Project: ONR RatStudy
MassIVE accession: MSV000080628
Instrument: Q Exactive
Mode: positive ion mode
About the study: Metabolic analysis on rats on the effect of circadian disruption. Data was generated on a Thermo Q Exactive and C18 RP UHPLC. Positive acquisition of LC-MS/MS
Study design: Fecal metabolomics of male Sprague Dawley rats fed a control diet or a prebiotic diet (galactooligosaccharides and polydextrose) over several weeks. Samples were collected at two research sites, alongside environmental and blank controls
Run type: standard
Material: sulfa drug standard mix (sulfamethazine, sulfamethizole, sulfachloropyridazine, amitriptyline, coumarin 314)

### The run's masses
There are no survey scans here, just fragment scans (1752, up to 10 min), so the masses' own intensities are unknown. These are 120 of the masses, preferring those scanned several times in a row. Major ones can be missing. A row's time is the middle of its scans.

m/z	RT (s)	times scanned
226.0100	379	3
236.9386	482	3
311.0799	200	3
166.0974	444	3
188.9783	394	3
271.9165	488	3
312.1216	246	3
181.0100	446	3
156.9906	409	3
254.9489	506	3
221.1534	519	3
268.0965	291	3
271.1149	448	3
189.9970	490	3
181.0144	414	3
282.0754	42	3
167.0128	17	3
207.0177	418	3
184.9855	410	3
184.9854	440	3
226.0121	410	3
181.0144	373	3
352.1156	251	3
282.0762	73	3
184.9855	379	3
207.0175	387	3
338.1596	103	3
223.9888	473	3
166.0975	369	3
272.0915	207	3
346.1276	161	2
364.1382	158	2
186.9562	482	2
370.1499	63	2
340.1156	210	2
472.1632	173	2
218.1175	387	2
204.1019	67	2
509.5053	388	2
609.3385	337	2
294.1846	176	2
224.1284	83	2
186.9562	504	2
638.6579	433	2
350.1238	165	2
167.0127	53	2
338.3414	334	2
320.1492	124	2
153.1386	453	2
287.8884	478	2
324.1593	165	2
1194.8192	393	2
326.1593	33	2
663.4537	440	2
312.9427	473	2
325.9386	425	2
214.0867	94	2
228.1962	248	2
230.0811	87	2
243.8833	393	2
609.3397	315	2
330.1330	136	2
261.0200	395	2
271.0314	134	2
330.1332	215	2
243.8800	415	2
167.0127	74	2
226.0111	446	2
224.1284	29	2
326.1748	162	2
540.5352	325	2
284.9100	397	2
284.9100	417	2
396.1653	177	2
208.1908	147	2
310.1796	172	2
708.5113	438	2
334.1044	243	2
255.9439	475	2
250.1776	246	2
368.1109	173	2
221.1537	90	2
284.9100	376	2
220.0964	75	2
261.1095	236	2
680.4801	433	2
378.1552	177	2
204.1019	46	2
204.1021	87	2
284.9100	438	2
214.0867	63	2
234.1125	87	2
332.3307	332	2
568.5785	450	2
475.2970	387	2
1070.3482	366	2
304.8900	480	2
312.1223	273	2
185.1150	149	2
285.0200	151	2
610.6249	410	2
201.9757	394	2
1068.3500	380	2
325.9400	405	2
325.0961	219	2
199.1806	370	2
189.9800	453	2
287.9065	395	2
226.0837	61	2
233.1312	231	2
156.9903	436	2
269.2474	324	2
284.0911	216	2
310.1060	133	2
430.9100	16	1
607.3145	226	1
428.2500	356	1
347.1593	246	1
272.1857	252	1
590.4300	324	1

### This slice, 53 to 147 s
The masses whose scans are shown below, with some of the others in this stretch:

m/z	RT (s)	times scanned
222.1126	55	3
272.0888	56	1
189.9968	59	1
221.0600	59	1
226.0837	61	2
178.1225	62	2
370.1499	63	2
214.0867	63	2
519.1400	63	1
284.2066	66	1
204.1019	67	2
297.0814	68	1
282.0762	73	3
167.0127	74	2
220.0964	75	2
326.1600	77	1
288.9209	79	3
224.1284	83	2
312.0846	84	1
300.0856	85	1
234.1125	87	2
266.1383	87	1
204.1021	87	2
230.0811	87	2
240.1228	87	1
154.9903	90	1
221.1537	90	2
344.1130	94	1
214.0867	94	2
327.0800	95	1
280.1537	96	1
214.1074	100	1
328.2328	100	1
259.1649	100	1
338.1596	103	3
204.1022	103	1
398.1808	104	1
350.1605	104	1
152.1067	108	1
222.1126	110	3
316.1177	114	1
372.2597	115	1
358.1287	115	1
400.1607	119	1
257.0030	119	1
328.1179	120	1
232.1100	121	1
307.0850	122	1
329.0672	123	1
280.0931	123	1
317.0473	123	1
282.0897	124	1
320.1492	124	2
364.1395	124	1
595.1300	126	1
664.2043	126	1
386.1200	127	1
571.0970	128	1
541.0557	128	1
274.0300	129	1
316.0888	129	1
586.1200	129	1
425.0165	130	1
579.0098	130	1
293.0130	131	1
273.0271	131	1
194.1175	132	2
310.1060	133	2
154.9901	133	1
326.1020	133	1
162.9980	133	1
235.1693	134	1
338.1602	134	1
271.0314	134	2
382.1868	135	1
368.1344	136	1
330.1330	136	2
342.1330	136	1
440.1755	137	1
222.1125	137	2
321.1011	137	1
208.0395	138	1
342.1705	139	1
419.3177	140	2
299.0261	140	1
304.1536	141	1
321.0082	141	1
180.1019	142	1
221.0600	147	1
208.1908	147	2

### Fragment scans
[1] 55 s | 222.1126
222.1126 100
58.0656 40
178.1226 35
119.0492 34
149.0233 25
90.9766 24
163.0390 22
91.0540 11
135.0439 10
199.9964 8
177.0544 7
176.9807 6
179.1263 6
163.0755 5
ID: Ion formula C12H16NO3+; adduct and structure open.
Fragment ions: m/z 58.0656 C3H8N+; m/z 91.0540 C7H7+; m/z 119.0492 C8H7O+; m/z 135.0439 C8H7O2+ (loss of C4H9NO); m/z 149.0233 C8H5O3+ (loss of C4H11N); m/z 163.0390 C9H7O3+ (loss of C3H9N); m/z 163.0755 C10H11O2+ (loss of C2H5NO); m/z 177.0544 C10H9O3+ (loss of C2H7N); m/z 178.1226 C11H16NO+ (loss of CO2); m/z 222.1126 precursor
Possible structures for C12H16NO3 [M]+ (probability): C[N+](C)(C)CC(=O)c1ccc(C(=O)O)cc1 (in silico), p=9%; C[N+](C)(C)C(C(=O)O)C(=O)c1ccccc1 (in silico), p=7%; something else, p=84%

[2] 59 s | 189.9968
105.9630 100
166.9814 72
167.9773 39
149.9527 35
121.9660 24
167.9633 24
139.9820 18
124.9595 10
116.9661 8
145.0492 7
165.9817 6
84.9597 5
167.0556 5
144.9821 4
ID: Likely inorganic or metal-containing ion.

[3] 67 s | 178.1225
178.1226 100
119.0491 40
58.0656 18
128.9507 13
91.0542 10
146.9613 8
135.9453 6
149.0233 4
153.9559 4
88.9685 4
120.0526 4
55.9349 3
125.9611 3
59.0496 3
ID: Ion formula C11H16NO+; adduct and structure open. May be an in-source fragment.
Fragment ions: m/z 58.0656 C3H8N+; m/z 59.0496 C3H7O+; m/z 91.0542 C7H7+ (loss of C4H9NO); m/z 119.0491 C8H7O+ (loss of C3H9N); m/z 178.1226 precursor

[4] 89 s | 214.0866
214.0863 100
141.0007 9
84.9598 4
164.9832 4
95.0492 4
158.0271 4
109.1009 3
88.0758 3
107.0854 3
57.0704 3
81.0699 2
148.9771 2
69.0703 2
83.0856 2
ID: Best ion formula, uncertain: C13H12NO2+. This ion alone may not settle the call.

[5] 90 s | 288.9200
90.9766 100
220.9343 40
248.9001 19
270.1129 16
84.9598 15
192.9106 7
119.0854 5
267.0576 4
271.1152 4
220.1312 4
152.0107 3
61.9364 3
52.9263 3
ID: Likely inorganic or metal-containing ion.

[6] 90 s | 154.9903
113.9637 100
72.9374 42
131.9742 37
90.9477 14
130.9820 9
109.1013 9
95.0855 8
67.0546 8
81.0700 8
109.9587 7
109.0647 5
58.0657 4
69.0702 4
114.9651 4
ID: Likely inorganic or metal-containing ion.

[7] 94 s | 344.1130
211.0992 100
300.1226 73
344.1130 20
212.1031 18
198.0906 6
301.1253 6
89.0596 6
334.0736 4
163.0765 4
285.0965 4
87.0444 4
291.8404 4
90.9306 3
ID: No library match. Ranked ion formulas (unconfirmed): C18H18NO6+ 0.89. Top candidate: [M+H]+ of C18H17NO6. If C18H18NO6+: fragments: 300.1226 C17H18NO4+, 198.0906 C13H12NO+, 163.0765 C10H11O2+, 89.0596 C4H9O2+. Neutral losses: CO2 to 300.1226.

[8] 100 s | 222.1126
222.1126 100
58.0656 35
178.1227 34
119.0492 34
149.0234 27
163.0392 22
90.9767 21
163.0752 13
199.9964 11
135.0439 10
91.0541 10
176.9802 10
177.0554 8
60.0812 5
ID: Ion formula C12H16NO3+; adduct and structure open.
Fragment ions: m/z 58.0656 C3H8N+; m/z 60.0812 C3H10N+; m/z 91.0541 C7H7+; m/z 119.0492 C8H7O+; m/z 135.0439 C8H7O2+ (loss of C4H9NO); m/z 149.0234 C8H5O3+ (loss of C4H11N); m/z 163.0392 C9H7O3+ (loss of C3H9N); m/z 163.0752 C10H11O2+ (loss of C2H5NO); m/z 177.0554 C10H9O3+ (loss of C2H7N); m/z 178.1227 C11H16NO+ (loss of CO2); m/z 222.1126 precursor
Possible structures for C12H16NO3 [M]+ (probability): C[N+](C)(C)CC(=O)c1ccc(C(=O)O)cc1 (in silico), p=9%; C[N+](C)(C)C(C(=O)O)C(=O)c1ccccc1 (in silico), p=7%; something else, p=84%

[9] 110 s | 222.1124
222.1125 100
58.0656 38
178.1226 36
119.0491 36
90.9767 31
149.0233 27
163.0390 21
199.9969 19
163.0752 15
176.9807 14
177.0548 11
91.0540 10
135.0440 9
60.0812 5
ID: Ion formula C12H16NO3+; adduct and structure open.
Fragment ions: m/z 58.0656 C3H8N+; m/z 60.0812 C3H10N+; m/z 91.0540 C7H7+; m/z 119.0491 C8H7O+; m/z 135.0440 C8H7O2+ (loss of C4H9NO); m/z 149.0233 C8H5O3+ (loss of C4H11N); m/z 163.0390 C9H7O3+ (loss of C3H9N); m/z 163.0752 C10H11O2+ (loss of C2H5NO); m/z 177.0548 C10H9O3+ (loss of C2H7N); m/z 178.1226 C11H16NO+ (loss of CO2); m/z 222.1125 precursor
Possible structures for C12H16NO3 [M]+ (probability): C[N+](C)(C)CC(=O)c1ccc(C(=O)O)cc1 (in silico), p=9%; C[N+](C)(C)C(C(=O)O)C(=O)c1ccccc1 (in silico), p=7%; something else, p=84%

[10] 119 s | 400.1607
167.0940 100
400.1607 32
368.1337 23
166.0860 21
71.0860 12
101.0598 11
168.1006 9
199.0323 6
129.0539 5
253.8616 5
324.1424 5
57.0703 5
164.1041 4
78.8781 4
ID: Best ion formula, uncertain: C18H26NO9+.
Fragment ions: m/z 57.0703 C4H9+; m/z 71.0860 C5H11+; m/z 101.0598 C5H9O2+; m/z 129.0539 C6H9O3+; m/z 166.0860 C9H12NO2+; m/z 167.0940 C9H13NO2+•; m/z 324.1424 C16H22NO6+ (loss of C2H4O3); m/z 368.1337 C17H22NO8+ (loss of CH4O); m/z 400.1607 precursor

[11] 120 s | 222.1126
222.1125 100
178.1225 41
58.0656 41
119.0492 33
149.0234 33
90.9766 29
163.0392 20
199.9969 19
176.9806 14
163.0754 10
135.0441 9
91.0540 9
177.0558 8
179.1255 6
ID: Ion formula C12H16NO3+; adduct and structure open.
Fragment ions: m/z 58.0656 C3H8N+; m/z 91.0540 C7H7+; m/z 119.0492 C8H7O+; m/z 135.0441 C8H7O2+ (loss of C4H9NO); m/z 149.0234 C8H5O3+ (loss of C4H11N); m/z 163.0392 C9H7O3+ (loss of C3H9N); m/z 163.0754 C10H11O2+ (loss of C2H5NO); m/z 177.0558 C10H9O3+ (loss of C2H7N); m/z 178.1225 C11H16NO+ (loss of CO2); m/z 222.1125 precursor
Possible structures for C12H16NO3 [M]+ (probability): C[N+](C)(C)CC(=O)c1ccc(C(=O)O)cc1 (in silico), p=9%; C[N+](C)(C)C(C(=O)O)C(=O)c1ccccc1 (in silico), p=7%; something else, p=84%

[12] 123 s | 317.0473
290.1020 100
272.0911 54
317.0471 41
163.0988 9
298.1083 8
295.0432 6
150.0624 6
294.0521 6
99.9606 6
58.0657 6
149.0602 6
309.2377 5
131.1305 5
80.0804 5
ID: Likely metal adduct ion.

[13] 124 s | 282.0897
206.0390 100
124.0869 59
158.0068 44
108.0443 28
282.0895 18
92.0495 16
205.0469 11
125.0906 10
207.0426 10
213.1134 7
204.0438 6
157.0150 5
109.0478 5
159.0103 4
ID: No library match. Ranked ion formulas (unconfirmed): C12H16N3O3S+ 0.16. Fragments with one fitting formula: 92.0495 C6H6N+.

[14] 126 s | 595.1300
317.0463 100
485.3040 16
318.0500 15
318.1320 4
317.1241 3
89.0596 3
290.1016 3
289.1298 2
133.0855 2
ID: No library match. Ranked ion formulas (unconfirmed): C26H27O16+ 0.67. Top candidate: [M+H]+ of C26H26O16.

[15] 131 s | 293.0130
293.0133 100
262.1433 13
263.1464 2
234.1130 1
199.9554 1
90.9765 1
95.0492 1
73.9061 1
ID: Ion formula C9H10N4NaO2S2+; adduct and structure open. This ion alone may not settle the call.

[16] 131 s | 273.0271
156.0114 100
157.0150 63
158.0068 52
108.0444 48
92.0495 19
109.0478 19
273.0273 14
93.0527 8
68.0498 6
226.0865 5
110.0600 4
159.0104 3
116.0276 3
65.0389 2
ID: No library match. Formula: undetermined. Fragments with one fitting formula: 92.0495 C6H6N+, 68.0498 C4H6N+.

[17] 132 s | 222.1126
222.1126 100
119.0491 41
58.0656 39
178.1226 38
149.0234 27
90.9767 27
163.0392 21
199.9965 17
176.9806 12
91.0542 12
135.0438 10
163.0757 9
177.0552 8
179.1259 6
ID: Ion formula C12H16NO3+; adduct and structure open.
Fragment ions: m/z 58.0656 C3H8N+; m/z 91.0542 C7H7+; m/z 119.0491 C8H7O+; m/z 135.0438 C8H7O2+ (loss of C4H9NO); m/z 149.0234 C8H5O3+ (loss of C4H11N); m/z 163.0392 C9H7O3+ (loss of C3H9N); m/z 163.0757 C10H11O2+ (loss of C2H5NO); m/z 177.0552 C10H9O3+ (loss of C2H7N); m/z 178.1226 C11H16NO+ (loss of CO2); m/z 222.1126 precursor
Possible structures for C12H16NO3 [M]+ (probability): C[N+](C)(C)CC(=O)c1ccc(C(=O)O)cc1 (in silico), p=9%; C[N+](C)(C)C(C(=O)O)C(=O)c1ccccc1 (in silico), p=7%; something else, p=84%

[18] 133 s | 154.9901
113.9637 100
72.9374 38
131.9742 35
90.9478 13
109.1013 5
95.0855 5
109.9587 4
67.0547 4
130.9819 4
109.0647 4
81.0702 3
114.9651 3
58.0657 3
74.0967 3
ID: Likely inorganic or metal-containing ion.

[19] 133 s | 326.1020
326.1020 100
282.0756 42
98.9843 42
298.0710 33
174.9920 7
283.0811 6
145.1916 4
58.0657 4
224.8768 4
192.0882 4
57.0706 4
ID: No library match. Formula: undetermined. Neutral losses: C2H4 to 298.0710. Fragments with one fitting formula: 58.0657 C3H8N+, 57.0706 C4H9+.

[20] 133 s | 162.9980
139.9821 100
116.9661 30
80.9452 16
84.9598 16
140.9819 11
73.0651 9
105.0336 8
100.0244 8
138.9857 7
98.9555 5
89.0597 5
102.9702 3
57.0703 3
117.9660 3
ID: Likely inorganic or metal-containing ion.

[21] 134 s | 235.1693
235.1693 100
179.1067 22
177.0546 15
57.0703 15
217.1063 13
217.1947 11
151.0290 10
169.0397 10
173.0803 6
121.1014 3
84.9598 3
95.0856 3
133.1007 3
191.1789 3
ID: C15H23O2+; most likely C15H22O2 as [M+H]+. No structure assigned.

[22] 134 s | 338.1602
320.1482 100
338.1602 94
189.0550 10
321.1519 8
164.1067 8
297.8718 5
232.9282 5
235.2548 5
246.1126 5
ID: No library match. Ranked ion formulas (unconfirmed): C17H24NO6+ 0.90. Top candidate: [M+H]+ of C17H23NO6. If C17H24NO6+: assigned product ions: 320.1482 C17H22NO5+, 246.1126 C14H16NO3+, 189.0550 C11H9O3+, 164.1067 C10H14NO+. Neutral losses: H2O to 320.1482.

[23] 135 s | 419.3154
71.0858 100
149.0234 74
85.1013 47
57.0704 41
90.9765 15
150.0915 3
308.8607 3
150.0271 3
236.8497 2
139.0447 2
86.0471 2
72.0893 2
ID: C26H43O4+; most likely C26H42O4 as [M+H]+. No structure assigned. Class: Benzene and substituted derivatives.
Fragment ions: m/z 57.0704 C4H9+; m/z 71.0858 C5H11+; m/z 85.1013 C6H13+; m/z 149.0234 C8H5O3+

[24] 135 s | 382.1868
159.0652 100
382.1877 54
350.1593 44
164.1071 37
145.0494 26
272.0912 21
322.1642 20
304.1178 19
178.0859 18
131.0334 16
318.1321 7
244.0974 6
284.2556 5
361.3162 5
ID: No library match. Ranked ion formulas (unconfirmed): C19H28NO7+ 0.65. If C19H28NO7+: fragment formulas: 350.1593 C18H24NO6+, 322.1642 C17H24NO5+, 318.1321 C17H20NO5+, 304.1178 C16H18NO5+, 178.0859 C10H12NO2+, 164.1071 C10H14NO+, 159.0652 C7H11O4+, 145.0494 C6H9O4+, 131.0334 C5H7O4+. Neutral losses: CH4O to 350.1593, C2H4O2 to 322.1642.

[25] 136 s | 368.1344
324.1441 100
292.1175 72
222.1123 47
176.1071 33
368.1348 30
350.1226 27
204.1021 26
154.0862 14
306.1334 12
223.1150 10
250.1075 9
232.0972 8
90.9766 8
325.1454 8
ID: C17H22NO8+; most likely C17H21NO8 as [M+H]+. No structure assigned.
Fragment ions: m/z 154.0862 C8H12NO2+; m/z 176.1071 C11H14NO+; m/z 204.1021 C12H14NO2+; m/z 222.1123 C12H16NO3+; m/z 232.0972 C13H14NO3+; m/z 250.1075 C13H16NO4+; m/z 292.1175 C15H18NO5+ (loss of C2H4O3); m/z 306.1334 C16H20NO5+ (loss of CH2O3); m/z 324.1441 C16H22NO6+ (loss of CO2); m/z 350.1226 C17H20NO7+ (loss of H2O); m/z 368.1348 precursor

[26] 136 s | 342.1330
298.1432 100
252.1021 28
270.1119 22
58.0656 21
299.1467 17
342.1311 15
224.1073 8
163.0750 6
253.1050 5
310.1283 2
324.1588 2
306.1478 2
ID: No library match. Formula: undetermined. Neutral losses: CO2 to 298.1432. Fragments with one fitting formula: 58.0656 C3H8N+.

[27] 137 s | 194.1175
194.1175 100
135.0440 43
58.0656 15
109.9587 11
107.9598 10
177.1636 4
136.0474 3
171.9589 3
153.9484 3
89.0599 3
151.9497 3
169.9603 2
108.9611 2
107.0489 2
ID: C11H16NO2+; most likely C11H15NO2 as [M+H]+. No structure assigned. Class: Benzene and substituted derivatives.
Fragment ions: m/z 58.0656 C3H8N+; m/z 107.0489 C7H7O+ (loss of C4H9NO); m/z 135.0440 C8H7O2+ (loss of C3H9N); m/z 194.1175 precursor

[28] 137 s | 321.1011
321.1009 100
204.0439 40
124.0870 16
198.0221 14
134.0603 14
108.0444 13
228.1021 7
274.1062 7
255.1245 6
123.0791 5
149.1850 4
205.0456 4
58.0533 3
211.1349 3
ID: Tentative: N4-Acetylsulfamethazine (C14H16N4O3S, [M+H]+), c1(C)cc(C)nc(NS(=O)(=O)c2ccc(N=C(C)O)cc2)n1, or a close isomer. Compound class: Benzene and substituted derivatives.
Fragment ions: m/z 123.0791 C6H9N3+•; m/z 124.0870 C6H10N3+; m/z 134.0603 C8H8NO+; m/z 198.0221 C8H8NO3S+; m/z 204.0439 C6H10N3O3S+; m/z 255.1245 C14H15N4O+ (loss of H2O2S); m/z 321.1009 precursor

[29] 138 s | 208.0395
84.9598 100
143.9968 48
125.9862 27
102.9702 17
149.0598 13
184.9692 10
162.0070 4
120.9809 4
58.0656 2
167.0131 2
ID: Reads as calcium adduct ion (CaC7H10N3O2+).

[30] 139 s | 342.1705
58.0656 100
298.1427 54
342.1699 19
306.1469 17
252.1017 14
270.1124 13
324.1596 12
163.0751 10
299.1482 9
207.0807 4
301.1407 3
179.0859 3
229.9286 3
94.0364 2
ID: Ion formula C20H24NO4+; adduct and structure open.
Fragment ions: m/z 58.0656 C3H8N+; m/z 163.0751 C10H11O2+; m/z 252.1017 C16H14NO2+ (loss of C4H10O2); m/z 270.1124 C16H16NO3+ (loss of C4H8O); m/z 298.1427 C18H20NO3+ (loss of C2H4O); m/z 306.1469 C20H20NO2+ (loss of 2 H2O); m/z 324.1596 C20H22NO3+ (loss of H2O); m/z 342.1699 precursor

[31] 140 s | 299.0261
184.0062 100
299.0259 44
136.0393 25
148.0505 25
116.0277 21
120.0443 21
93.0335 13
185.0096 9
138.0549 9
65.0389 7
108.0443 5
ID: Level 3: related to the [M+H]+ ion of sulfamethizole, Cc1nnc(NS(=O)(=O)c2ccc(N)cc2)s1, with +CO (+27.9949 Da). (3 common, 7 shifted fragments) Likely C10H10N4O3S2, observed as [M+H]+. The link is tentative.
Fragment ions: m/z 65.0389 C5H5+; m/z 93.0335 C6H5O+; m/z 108.0443 C6H6NO+; m/z 116.0277 C3H6N3S+; m/z 120.0443 C7H6NO+; m/z 136.0393 C7H6NO2+; m/z 138.0549 C7H8NO2+; m/z 148.0505 C7H6N3O+; m/z 184.0062 C7H6NO3S+; m/z 299.0259 precursor

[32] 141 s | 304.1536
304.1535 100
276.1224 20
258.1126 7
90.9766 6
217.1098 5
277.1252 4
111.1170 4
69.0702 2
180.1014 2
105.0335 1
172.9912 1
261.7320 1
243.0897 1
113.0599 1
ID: C17H22NO4+; most likely C17H21NO4 as [M+H]+. No structure assigned.
Fragment ions: m/z 69.0702 C5H9+; m/z 105.0335 C7H5O+; m/z 111.1170 C8H15+; m/z 113.0599 C6H9O2+; m/z 180.1014 C10H14NO2+; m/z 217.1098 C13H15NO2+•; m/z 258.1126 C15H16NO3+ (loss of C2H6O); m/z 276.1224 C15H18NO4+ (loss of C2H4); m/z 304.1535 precursor

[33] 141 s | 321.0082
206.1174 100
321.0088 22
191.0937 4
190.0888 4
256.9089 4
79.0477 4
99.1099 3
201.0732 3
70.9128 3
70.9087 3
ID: Comes out with scan 31, and together they fit one molecule, C10H10N4O3S2, as [M+H]+ there and [M+Na]+ here. The ion is then C10H10N4NaO3S2+.

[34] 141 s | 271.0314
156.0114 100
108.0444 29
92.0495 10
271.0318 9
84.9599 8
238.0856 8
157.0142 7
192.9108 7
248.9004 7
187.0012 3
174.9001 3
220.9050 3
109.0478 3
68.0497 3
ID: Putatively sulfamethizole (C9H10N4O2S2, [M+H]+): c1(NS(=O)(=O)c2ccc(N)cc2)nnc(C)s1. (Benzenoids > Benzene and substituted derivatives).
Fragment ions: m/z 92.0495 C6H6N+; m/z 108.0444 C6H6NO+; m/z 156.0114 C6H6NO2S+; m/z 271.0318 precursor

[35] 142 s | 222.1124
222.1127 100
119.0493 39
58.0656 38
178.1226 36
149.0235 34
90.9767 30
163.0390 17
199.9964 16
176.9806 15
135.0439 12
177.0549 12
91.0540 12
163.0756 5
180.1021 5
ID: Ion formula C12H16NO3+; adduct and structure open.
Fragment ions: m/z 58.0656 C3H8N+; m/z 91.0540 C7H7+; m/z 119.0493 C8H7O+; m/z 135.0439 C8H7O2+ (loss of C4H9NO); m/z 149.0235 C8H5O3+ (loss of C4H11N); m/z 163.0390 C9H7O3+ (loss of C3H9N); m/z 163.0756 C10H11O2+ (loss of C2H5NO); m/z 177.0549 C10H9O3+ (loss of C2H7N); m/z 178.1226 C11H16NO+ (loss of CO2); m/z 180.1021 C10H14NO2+ (loss of C2H2O); m/z 222.1127 precursor
Possible structures for C12H16NO3 [M]+ (probability): C[N+](C)(C)CC(=O)c1ccc(C(=O)O)cc1 (in silico), p=9%; C[N+](C)(C)C(C(=O)O)C(=O)c1ccccc1 (in silico), p=7%; something else, p=84%

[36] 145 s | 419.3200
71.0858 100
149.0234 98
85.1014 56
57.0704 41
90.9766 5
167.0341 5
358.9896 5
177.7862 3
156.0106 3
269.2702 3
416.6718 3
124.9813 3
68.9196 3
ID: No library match. Ranked ion formulas (unconfirmed): C23H47O4S+ 0.25. Fragments with one fitting formula: 85.1014 C6H13+, 71.0858 C5H11+, 57.0704 C4H9+.

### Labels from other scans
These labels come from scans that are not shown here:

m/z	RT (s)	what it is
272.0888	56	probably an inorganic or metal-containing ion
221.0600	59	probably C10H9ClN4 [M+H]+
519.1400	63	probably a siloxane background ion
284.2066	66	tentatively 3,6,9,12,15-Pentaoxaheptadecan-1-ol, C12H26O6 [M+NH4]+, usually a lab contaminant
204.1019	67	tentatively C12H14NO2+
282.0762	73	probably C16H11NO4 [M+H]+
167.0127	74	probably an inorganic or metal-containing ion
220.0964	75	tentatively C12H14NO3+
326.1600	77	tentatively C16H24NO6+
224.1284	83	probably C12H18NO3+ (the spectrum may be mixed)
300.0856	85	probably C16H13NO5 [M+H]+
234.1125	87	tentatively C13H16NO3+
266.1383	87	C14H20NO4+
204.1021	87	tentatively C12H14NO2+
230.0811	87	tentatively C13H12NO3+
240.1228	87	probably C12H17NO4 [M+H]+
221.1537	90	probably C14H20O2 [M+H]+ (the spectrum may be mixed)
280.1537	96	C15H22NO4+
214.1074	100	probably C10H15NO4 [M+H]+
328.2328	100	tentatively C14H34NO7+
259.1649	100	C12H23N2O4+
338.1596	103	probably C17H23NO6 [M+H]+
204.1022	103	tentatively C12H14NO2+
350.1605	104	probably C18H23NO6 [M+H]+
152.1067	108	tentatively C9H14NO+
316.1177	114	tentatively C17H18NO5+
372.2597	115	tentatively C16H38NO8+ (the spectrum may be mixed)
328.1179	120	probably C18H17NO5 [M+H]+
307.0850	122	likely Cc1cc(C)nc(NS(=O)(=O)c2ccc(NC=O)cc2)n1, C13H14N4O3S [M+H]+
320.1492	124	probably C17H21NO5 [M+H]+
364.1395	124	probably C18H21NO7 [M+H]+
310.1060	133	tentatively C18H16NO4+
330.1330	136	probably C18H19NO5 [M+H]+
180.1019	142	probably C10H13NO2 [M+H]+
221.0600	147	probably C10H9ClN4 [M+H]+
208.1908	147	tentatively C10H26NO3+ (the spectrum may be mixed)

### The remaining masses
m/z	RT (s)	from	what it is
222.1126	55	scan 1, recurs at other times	C12H16NO3+ (perhaps background, or a peak's tail)
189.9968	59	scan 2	probably an inorganic or metal-containing ion
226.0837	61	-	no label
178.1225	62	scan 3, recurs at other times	C11H16NO+ (perhaps background, or a peak's tail)
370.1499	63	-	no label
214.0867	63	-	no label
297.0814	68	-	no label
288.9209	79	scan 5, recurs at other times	probably an inorganic or metal-containing ion (perhaps background, or a peak's tail)
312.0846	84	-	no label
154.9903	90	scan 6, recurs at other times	probably an inorganic or metal-containing ion (perhaps background, or a peak's tail)
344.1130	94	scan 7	no label
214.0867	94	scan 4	tentatively C13H12NO2+
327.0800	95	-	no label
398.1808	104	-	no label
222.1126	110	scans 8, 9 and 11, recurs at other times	C12H16NO3+ (perhaps background, or a peak's tail)
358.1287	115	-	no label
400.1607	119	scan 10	tentatively C18H26NO9+
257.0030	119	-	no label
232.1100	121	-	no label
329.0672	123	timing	probably [M+Na]+ of the molecule that gives 307.0850 (likely Cc1cc(C)nc(NS(=O)(=O)c2ccc(NC=O)cc2)n1)
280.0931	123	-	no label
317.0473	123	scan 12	probably a metal adduct ion
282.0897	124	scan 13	no label
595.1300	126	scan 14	no label
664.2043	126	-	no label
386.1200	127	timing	probably [M+Na]+ of the molecule that gives 364.1395 (C18H21NO7)
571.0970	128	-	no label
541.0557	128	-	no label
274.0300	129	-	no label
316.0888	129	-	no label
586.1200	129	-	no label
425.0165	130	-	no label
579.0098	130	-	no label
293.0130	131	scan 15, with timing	probably [M+Na]+ of the molecule that gives 271.0314 (putatively sulfamethizole), often an added standard
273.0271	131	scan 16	no label
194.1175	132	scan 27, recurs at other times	probably C11H15NO2 [M+H]+ (perhaps background, or a peak's tail)
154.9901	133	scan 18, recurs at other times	probably an inorganic or metal-containing ion (perhaps background, or a peak's tail)
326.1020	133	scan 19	no label
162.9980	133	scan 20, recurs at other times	probably an inorganic or metal-containing ion (perhaps background, or a peak's tail)
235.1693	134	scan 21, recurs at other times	probably C15H22O2 [M+H]+ (perhaps background, or a peak's tail)
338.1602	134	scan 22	no label
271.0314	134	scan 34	putatively sulfamethizole, C9H10N4O2S2 [M+H]+, often an added standard
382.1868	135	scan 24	no label
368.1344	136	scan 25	probably C17H21NO8 [M+H]+
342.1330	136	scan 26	no label
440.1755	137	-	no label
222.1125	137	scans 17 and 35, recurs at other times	C12H16NO3+ (perhaps background, or a peak's tail)
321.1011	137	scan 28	tentatively N4-Acetylsulfamethazine or an isomer, C14H16N4O3S [M+H]+
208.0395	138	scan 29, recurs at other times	probably a calcium adduct ion (perhaps background, or a peak's tail)
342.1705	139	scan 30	C20H24NO4+
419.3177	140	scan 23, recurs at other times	probably C26H42O4 [M+H]+ (perhaps background, or a peak's tail)
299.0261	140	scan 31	probably C10H10N4O3S2 [M+H]+
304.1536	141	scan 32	probably C17H21NO4 [M+H]+
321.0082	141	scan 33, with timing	probably [M+Na]+ of the molecule that gives 299.0261 (C10H10N4O3S2)

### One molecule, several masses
- At 122 s, 2 masses probably come from one molecule, likely Cc1cc(C)nc(NS(=O)(=O)c2ccc(NC=O)cc2)n1 (C13H14N4O3S): 307.0850 [M+H]+ and 329.0672 [M+Na]+.
- At 124 s, 2 masses probably come from one molecule, C18H21NO7: 364.1395 [M+H]+ and 386.1200 [M+Na]+.
- At 134 s, 2 masses probably come from one molecule, putatively sulfamethizole (C9H10N4O2S2), often an added standard: 271.0314 [M+H]+ and 293.0130 [M+Na]+.
- At 140 s, 2 masses probably come from one molecule, C10H10N4O3S2: 299.0261 [M+H]+ and 321.0082 [M+Na]+.